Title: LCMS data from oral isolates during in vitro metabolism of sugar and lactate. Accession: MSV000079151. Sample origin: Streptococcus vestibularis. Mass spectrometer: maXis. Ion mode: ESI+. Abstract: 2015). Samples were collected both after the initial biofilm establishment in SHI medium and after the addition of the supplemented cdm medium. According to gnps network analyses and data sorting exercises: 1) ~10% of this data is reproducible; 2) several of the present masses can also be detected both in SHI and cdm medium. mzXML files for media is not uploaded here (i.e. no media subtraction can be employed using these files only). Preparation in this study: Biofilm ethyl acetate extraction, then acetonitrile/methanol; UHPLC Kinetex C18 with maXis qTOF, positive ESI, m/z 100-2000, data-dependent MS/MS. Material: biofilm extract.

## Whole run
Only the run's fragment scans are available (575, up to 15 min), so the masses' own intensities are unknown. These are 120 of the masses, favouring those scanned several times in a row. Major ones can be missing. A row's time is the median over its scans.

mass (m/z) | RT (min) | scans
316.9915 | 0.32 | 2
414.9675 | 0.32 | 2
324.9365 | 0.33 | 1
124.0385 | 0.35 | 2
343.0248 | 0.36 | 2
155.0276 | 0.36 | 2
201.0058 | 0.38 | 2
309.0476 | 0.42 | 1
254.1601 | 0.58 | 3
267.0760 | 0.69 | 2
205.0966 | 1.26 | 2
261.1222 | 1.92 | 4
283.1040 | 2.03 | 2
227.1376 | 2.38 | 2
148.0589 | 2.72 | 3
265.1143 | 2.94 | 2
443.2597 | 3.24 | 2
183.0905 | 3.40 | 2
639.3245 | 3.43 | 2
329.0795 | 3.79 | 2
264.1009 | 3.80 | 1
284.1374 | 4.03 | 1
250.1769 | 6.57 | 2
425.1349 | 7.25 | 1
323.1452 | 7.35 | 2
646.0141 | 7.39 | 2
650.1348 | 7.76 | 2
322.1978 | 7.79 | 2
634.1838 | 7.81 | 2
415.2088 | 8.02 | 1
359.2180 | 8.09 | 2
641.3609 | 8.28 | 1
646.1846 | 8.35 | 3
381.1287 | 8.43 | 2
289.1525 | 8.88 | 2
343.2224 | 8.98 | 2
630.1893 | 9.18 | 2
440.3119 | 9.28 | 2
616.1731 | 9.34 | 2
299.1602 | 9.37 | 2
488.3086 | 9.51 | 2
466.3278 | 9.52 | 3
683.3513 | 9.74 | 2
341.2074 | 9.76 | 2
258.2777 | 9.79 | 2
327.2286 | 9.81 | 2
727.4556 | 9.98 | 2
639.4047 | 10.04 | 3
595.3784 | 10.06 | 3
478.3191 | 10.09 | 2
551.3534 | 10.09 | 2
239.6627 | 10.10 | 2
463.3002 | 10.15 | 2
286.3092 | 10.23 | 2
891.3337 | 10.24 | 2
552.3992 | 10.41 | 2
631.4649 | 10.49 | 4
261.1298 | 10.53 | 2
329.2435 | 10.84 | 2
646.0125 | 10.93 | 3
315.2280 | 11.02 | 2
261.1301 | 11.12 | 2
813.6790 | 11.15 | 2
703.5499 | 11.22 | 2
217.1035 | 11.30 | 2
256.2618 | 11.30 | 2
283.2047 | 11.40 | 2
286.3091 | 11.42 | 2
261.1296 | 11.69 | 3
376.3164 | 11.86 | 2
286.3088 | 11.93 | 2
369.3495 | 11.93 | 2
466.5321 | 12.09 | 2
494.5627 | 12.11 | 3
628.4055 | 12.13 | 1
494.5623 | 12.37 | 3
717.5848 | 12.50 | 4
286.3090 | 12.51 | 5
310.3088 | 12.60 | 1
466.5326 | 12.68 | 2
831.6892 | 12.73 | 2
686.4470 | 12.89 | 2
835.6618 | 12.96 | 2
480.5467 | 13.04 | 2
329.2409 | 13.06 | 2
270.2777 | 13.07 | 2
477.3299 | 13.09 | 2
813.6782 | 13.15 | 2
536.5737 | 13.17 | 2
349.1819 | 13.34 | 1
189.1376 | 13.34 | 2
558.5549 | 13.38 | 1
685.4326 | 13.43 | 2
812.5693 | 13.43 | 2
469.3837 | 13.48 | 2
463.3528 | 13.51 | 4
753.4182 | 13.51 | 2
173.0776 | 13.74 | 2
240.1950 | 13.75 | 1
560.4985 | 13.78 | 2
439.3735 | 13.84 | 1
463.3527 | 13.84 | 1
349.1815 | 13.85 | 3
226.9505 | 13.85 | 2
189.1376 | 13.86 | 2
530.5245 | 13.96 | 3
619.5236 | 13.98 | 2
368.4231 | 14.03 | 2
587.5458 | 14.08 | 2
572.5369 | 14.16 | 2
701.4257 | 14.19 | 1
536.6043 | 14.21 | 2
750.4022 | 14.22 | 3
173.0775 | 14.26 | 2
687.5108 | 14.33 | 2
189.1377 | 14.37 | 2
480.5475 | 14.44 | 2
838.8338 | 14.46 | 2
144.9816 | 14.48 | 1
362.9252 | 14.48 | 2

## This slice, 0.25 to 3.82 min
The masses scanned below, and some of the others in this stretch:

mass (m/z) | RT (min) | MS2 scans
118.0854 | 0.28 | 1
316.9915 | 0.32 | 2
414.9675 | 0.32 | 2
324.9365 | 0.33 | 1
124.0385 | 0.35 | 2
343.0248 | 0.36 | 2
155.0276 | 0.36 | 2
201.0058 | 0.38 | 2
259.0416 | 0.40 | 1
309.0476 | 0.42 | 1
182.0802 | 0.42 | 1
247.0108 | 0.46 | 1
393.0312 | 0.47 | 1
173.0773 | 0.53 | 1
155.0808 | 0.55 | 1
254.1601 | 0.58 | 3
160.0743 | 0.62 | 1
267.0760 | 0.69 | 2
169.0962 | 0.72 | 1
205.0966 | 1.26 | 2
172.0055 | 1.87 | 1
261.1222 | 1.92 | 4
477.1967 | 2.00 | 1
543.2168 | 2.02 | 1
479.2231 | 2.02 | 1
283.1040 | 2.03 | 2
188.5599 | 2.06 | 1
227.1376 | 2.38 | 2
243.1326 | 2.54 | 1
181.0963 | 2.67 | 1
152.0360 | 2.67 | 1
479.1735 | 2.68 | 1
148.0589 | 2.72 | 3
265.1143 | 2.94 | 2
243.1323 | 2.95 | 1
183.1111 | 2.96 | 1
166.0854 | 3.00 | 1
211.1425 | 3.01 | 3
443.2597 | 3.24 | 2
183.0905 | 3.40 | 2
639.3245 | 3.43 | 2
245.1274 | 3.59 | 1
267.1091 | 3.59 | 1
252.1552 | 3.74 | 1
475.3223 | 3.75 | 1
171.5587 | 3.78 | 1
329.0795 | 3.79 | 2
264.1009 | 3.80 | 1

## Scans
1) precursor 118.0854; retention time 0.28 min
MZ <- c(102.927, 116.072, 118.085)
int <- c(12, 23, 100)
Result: Composition C5H12NO2+; not identified further. This scan alone may not settle the call.

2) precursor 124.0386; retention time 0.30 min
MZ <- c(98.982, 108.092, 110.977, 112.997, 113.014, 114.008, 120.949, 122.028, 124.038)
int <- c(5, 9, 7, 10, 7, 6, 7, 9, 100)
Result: Best ion formula, uncertain: C6H6NO2+. This scan alone may not settle the call.

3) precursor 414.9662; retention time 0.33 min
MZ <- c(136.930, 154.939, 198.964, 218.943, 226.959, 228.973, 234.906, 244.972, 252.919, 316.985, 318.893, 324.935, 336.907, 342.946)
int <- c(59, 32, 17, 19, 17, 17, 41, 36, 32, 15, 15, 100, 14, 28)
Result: Losses from the precursor: H3PO4 to 316.985. Formula: undetermined. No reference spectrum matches.

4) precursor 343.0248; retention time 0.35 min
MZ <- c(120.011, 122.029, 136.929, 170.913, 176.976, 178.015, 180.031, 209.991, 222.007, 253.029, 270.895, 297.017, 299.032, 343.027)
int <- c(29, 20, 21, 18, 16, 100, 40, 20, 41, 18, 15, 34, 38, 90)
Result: Ion C12H11N2O8S+, likely [M+H]+ of C12H10N2O8S; structure open.

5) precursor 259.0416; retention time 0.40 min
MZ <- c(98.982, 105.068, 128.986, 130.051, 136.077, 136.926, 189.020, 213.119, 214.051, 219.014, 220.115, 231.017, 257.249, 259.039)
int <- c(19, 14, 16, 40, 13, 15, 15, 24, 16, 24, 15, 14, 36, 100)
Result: Formula: undetermined. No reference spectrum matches.

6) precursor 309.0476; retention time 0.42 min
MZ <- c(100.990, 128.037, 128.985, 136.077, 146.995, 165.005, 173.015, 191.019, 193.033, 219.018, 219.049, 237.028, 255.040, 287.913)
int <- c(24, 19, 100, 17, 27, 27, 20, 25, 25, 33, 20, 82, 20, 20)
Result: Losses from the precursor: C6H10O5 to 146.995, C6H12O6 to 128.985. Formula candidates: C7H15N2NaO8P+, score 0.57. If right, neutral C7H15N2O8P, [M+Na]+. Assuming C7H15N2NaO8P+: peaks explained: 255.040 C6H12N2O7P+, 237.028 C6H10N2O6P+, 219.018 C6H8N2O5P+, 173.015 C3H6N2NaO5+. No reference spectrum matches.

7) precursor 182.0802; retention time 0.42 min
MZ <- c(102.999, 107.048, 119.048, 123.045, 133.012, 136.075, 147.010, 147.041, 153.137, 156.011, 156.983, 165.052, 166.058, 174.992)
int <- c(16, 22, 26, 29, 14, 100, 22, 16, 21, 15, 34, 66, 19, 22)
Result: Best ion formula, uncertain: C9H12NO3+. Some main peaks are unassigned, so the spectrum may be mixed.

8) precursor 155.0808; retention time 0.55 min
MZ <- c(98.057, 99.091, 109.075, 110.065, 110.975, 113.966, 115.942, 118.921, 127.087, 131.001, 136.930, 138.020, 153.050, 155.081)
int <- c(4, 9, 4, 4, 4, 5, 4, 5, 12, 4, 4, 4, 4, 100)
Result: Best ion formula, uncertain: C7H11N2O2+. This scan alone may not settle the call.

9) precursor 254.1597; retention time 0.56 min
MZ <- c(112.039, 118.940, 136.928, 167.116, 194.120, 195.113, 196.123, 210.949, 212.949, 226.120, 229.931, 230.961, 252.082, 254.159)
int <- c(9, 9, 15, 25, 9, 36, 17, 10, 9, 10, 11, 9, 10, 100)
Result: Best ion formula, uncertain: C11H20N5O2+. This scan alone may not settle the call.

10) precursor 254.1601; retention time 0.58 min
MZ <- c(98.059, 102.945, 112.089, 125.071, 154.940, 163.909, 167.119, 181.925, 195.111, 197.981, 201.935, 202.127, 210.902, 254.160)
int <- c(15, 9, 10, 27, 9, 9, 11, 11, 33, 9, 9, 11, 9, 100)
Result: Composition C11H20N5O2+; not identified further. This scan alone may not settle the call.

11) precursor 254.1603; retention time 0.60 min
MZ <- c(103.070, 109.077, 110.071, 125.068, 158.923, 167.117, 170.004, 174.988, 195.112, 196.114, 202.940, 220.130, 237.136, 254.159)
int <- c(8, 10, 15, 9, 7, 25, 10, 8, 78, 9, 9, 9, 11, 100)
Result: Tentatively Verpacamide A, NC(N)=NCCCC1NC(=O)C2CCCN2C1=O or a related isomer (C11H19N5O2, [M+H]+). Confidence 0.59. Class: Carboxylic acids and derivatives. This scan alone may not settle the call.
Annotated peaks:
  237.136 = C11H17N4O2+ loss of NH3
  195.112 = C10H15N2O2+ loss of CH5N3
  167.117 = C9H15N2O+ loss of C2H5N3O
  110.071 = C5H8N3+
  109.077 = C6H9N2+

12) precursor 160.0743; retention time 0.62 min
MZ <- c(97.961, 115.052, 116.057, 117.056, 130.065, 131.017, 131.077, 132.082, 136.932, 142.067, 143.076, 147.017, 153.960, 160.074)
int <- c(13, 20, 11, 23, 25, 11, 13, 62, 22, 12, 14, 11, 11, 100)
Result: Best ion formula, uncertain: C10H10NO+. This scan alone may not settle the call.

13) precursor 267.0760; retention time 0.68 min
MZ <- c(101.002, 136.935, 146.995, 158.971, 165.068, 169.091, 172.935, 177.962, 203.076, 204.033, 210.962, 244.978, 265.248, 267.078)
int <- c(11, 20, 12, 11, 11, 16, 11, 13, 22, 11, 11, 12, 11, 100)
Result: Best ion formula, uncertain: C10H16N2NaO3S+. This scan alone may not settle the call.

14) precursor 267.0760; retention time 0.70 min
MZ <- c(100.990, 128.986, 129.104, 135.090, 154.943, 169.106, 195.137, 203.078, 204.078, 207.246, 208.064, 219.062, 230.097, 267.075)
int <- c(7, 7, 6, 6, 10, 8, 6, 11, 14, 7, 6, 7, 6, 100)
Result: Best ion formula, uncertain: C10H16N2NaO3S+. This scan alone may not settle the call.

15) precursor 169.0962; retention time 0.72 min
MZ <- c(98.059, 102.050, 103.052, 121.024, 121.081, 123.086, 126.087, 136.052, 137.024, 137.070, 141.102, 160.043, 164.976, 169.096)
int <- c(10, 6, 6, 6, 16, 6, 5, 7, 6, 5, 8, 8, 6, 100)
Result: Best ion formula, uncertain: C8H13N2O2+. This scan alone may not settle the call.

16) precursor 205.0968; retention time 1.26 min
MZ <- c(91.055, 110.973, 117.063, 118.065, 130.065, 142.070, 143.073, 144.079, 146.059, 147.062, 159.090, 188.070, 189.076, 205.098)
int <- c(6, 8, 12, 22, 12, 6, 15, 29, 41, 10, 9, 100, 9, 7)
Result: Formula C11H12N2O2, ion [M+H]+. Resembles Tryptophan (NC(Cc1c[nH]c2ccccc12)C(=O)O) but not peak for peak; possibly an isomer. Alternative with the same formula: O=C(O)CNCc1c[nH]c2ccccc12.
Annotated peaks:
  205.098 = C11H13N2O2+ (precursor)
  188.070 = C11H10NO2+ loss of NH3
  159.090 = C10H11N2+ loss of CH2O2
  146.059 = C9H8NO+ loss of C2H5NO
  144.079 = C10H10N+ loss of CH3NO2
  130.065 = C9H8N+ loss of C2H5NO2
  118.065 = C8H8N+ loss of C3H5NO2
  91.055 = C7H7+

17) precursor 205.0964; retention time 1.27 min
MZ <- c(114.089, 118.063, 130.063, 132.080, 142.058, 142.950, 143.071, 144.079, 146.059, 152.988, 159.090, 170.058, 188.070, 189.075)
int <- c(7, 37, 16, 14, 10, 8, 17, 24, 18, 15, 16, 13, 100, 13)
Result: [M+H]+ of C11H12N2O2. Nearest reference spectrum Tryptophan, NC(Cc1c[nH]c2ccccc12)C(=O)O; the fit is partial, so an isomer is as likely.
Annotated peaks:
  188.070 = C11H10NO2+ loss of NH3
  170.058 = C11H8NO+ loss of H2O + NH3
  159.090 = C10H11N2+ loss of CH2O2
  146.059 = C9H8NO+ loss of C2H5NO
  144.079 = C10H10N+ loss of CH3NO2
  132.080 = C9H10N+ loss of C2H3NO2
  118.063 = C8H8N+ loss of C3H5NO2

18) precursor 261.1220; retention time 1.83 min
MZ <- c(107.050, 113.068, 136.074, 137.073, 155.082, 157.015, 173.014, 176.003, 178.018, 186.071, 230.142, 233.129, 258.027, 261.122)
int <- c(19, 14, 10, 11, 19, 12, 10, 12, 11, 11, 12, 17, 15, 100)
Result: Composition C14H17N2O3+; not identified further. This scan alone may not settle the call.

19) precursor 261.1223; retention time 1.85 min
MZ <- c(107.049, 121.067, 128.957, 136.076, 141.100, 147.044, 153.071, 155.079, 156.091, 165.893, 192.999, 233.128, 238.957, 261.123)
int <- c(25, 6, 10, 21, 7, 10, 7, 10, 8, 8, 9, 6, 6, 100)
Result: Tentatively cyclo(tyrosyl-prolyl), O=C1NC(Cc2ccc(O)cc2)C(=O)N2CCCC12 or a related isomer (C14H16N2O3, [M+H]+).

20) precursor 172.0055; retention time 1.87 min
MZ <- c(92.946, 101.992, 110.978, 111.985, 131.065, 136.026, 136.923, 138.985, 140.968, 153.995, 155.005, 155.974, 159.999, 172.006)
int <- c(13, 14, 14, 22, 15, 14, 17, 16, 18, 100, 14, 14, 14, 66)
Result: Best ion formula, uncertain: C6H6NO3S+. This scan alone may not settle the call.

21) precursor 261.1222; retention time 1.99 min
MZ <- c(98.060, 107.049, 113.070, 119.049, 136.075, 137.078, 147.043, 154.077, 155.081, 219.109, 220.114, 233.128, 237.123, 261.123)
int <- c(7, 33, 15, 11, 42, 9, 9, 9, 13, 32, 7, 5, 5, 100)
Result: Tentatively cyclo(tyrosyl-prolyl), O=C1NC(Cc2ccc(O)cc2)C(=O)N2CCCC12 or a related isomer (C14H16N2O3, [M+H]+). Confidence 0.56. Class: Carboxylic acids and derivatives.
Annotated peaks:
  261.123 = C14H17N2O3+ (precursor)
  233.128 = C13H17N2O2+ loss of CO
  155.081 = C7H11N2O2+
  147.043 = C9H7O2+
  136.075 = C8H10NO+
  119.049 = C8H7O+
  113.070 = C5H9N2O+
  107.049 = C7H7O+
  98.060 = C5H8NO+

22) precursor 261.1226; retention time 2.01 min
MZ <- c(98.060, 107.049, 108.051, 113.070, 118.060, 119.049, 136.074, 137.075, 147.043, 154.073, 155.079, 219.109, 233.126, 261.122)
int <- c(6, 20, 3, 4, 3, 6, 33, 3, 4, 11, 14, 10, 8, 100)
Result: [M+H]+ of C14H16N2O3. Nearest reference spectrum cyclo(tyrosyl-prolyl), O=C1NC(Cc2ccc(O)cc2)C(=O)N2CCCC12; the fit is partial, so an isomer is as likely.
Annotated peaks:
  261.122 = C14H17N2O3+ (precursor)
  233.126 = C13H17N2O2+ loss of CO
  155.079 = C7H11N2O2+
  147.043 = C9H7O2+
  136.074 = C8H10NO+
  119.049 = C8H7O+
  113.070 = C5H9N2O+
  107.049 = C7H7O+
  98.060 = C5H8NO+

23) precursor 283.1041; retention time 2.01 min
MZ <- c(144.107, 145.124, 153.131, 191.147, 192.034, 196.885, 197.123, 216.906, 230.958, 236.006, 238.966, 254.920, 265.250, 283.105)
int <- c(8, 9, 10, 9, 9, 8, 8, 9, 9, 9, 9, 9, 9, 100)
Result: Composition C14H16N2NaO3+; not identified further. Another ion of the same compound would help confirm this.

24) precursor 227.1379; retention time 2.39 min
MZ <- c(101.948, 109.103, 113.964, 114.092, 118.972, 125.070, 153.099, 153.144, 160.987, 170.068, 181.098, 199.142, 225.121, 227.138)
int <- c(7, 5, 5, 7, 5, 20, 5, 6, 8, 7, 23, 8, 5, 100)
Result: Composition C11H19N2O3+; not identified further. This scan alone may not settle the call.

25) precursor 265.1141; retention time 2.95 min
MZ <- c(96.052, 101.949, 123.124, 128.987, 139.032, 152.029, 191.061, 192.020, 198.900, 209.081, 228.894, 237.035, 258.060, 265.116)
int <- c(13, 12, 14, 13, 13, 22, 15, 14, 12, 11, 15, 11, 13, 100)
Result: Composition C11H18N2NaO4+; not identified further. Another ion of the same compound would help confirm this. Some main peaks are unassigned, so the spectrum may be mixed.

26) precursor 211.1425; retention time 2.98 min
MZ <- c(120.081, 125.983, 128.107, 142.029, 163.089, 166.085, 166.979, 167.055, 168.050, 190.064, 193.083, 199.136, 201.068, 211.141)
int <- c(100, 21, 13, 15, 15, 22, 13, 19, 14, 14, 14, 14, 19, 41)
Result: Best ion formula, uncertain: C11H19N2O2+. This scan alone may not settle the call. Some main peaks are unassigned, so the spectrum may be mixed.

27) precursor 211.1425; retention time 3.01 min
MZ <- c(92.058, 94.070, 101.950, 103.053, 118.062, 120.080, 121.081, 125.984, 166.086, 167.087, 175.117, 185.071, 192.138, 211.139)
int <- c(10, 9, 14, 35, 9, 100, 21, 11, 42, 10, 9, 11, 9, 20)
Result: Tentatively Cyclo(proline-leucine), CC(C)CC1NC(=O)C2CCCN2C1=O or a related isomer (C11H18N2O2, [M+H]+). This scan alone may not settle the call. Confidence 0.68.
Annotated peaks:
  166.086 = C9H12NO2+ loss of C2H7N
  120.080 = C8H10N+ loss of C3H9NO2
  103.053 = C8H7+
Structure candidates for C11H18N2O2 [M+H]+, most likely first:
  0.36 Cyclo(proline-leucine), CC(C)CC1NC(=O)C2CCCN2C1=O
  0.64 not listed

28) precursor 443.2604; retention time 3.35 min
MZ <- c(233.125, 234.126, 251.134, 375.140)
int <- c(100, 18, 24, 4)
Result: Composition C22H36N4NaO4+; not identified further. This scan alone may not settle the call. Confidence 0.92.
Annotated peaks:
  251.134 = C11H20N2NaO3+

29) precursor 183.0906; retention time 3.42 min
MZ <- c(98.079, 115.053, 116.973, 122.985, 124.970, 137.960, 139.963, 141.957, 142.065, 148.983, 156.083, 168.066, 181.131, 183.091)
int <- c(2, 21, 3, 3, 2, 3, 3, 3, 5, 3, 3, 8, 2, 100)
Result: Composition C12H11N2+; not identified further. This scan alone may not settle the call.

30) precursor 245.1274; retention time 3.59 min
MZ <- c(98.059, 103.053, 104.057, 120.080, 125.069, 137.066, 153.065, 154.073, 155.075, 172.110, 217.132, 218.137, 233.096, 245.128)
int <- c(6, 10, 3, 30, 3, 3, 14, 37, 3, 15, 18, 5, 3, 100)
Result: Composition C14H17N2O2+; not identified further. Confidence 1.00. Class: Carboxylic acids and derivatives.
Annotated peaks:
  245.128 = C14H17N2O2+ (precursor)
  217.132 = C13H17N2O+ loss of CO
  172.110 = C12H14N+ loss of C2H3NO2
  153.065 = C7H9N2O2+ loss of C7H8
  125.069 = C6H9N2O+
  120.080 = C8H10N+
  103.053 = C8H7+
  98.059 = C5H8NO+

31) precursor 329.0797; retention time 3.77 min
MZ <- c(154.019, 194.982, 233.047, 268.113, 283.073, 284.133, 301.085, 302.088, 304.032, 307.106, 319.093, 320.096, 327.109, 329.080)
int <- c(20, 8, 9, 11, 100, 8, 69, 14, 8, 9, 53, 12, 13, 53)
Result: Losses from the precursor: CO to 301.085, CH2O2 to 283.073. Formula: undetermined. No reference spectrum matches.

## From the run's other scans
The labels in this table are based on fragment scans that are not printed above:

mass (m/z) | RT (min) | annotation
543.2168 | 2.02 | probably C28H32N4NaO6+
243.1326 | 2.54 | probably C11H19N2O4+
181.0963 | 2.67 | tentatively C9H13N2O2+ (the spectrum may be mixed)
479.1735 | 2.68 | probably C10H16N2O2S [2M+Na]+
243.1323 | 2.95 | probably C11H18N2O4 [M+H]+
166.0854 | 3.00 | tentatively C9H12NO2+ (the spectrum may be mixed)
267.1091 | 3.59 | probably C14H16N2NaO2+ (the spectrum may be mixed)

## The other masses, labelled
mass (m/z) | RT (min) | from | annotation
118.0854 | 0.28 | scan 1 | probably C5H12NO2+
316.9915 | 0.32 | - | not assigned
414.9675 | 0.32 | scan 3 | not assigned
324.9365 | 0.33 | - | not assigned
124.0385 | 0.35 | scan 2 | tentatively C6H6NO2+
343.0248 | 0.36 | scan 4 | probably C12H10N2O8S [M+H]+
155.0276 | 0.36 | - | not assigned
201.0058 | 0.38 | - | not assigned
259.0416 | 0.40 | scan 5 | not assigned
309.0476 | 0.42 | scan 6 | not assigned
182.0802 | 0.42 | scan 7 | tentatively C9H12NO3+ (the spectrum may be mixed)
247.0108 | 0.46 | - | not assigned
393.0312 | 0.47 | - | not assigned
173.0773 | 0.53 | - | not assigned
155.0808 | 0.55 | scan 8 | tentatively C7H11N2O2+
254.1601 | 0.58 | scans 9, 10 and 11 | tentatively Verpacamide A or an isomer, C11H19N5O2 [M+H]+
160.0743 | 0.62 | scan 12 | tentatively C10H10NO+
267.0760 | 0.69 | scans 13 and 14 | tentatively C10H16N2NaO3S+
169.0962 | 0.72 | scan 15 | tentatively C8H13N2O2+
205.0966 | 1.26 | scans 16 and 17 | tentatively Tryptophan or an isomer, C11H12N2O2 [M+H]+
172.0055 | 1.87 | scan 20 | tentatively C6H6NO3S+
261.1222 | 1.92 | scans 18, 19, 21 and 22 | tentatively cyclo(tyrosyl-prolyl) or an isomer, C14H16N2O3 [M+H]+
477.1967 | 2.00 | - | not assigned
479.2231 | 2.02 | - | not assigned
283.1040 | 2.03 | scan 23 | probably C14H16N2NaO3+
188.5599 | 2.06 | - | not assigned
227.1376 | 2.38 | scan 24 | probably C11H19N2O3+
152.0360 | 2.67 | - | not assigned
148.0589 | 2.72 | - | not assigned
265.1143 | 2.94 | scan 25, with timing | probably [M+Na]+ of the molecule that gives 243.1323 (C11H18N2O4)
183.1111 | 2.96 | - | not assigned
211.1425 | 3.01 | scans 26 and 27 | tentatively Cyclo(proline-leucine) or an isomer, C11H18N2O2 [M+H]+
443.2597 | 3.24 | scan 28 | probably C22H36N4NaO4+
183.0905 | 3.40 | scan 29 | probably C12H11N2+
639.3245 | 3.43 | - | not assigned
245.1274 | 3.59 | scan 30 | C14H17N2O2+
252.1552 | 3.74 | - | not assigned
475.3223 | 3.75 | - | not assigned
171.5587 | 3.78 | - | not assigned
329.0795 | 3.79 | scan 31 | not assigned
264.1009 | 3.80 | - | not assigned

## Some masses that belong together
- At 2.95 min, 2 masses probably come from one molecule, C11H18N2O4: 243.1323 [M+H]+ and 265.1143 [M+Na]+.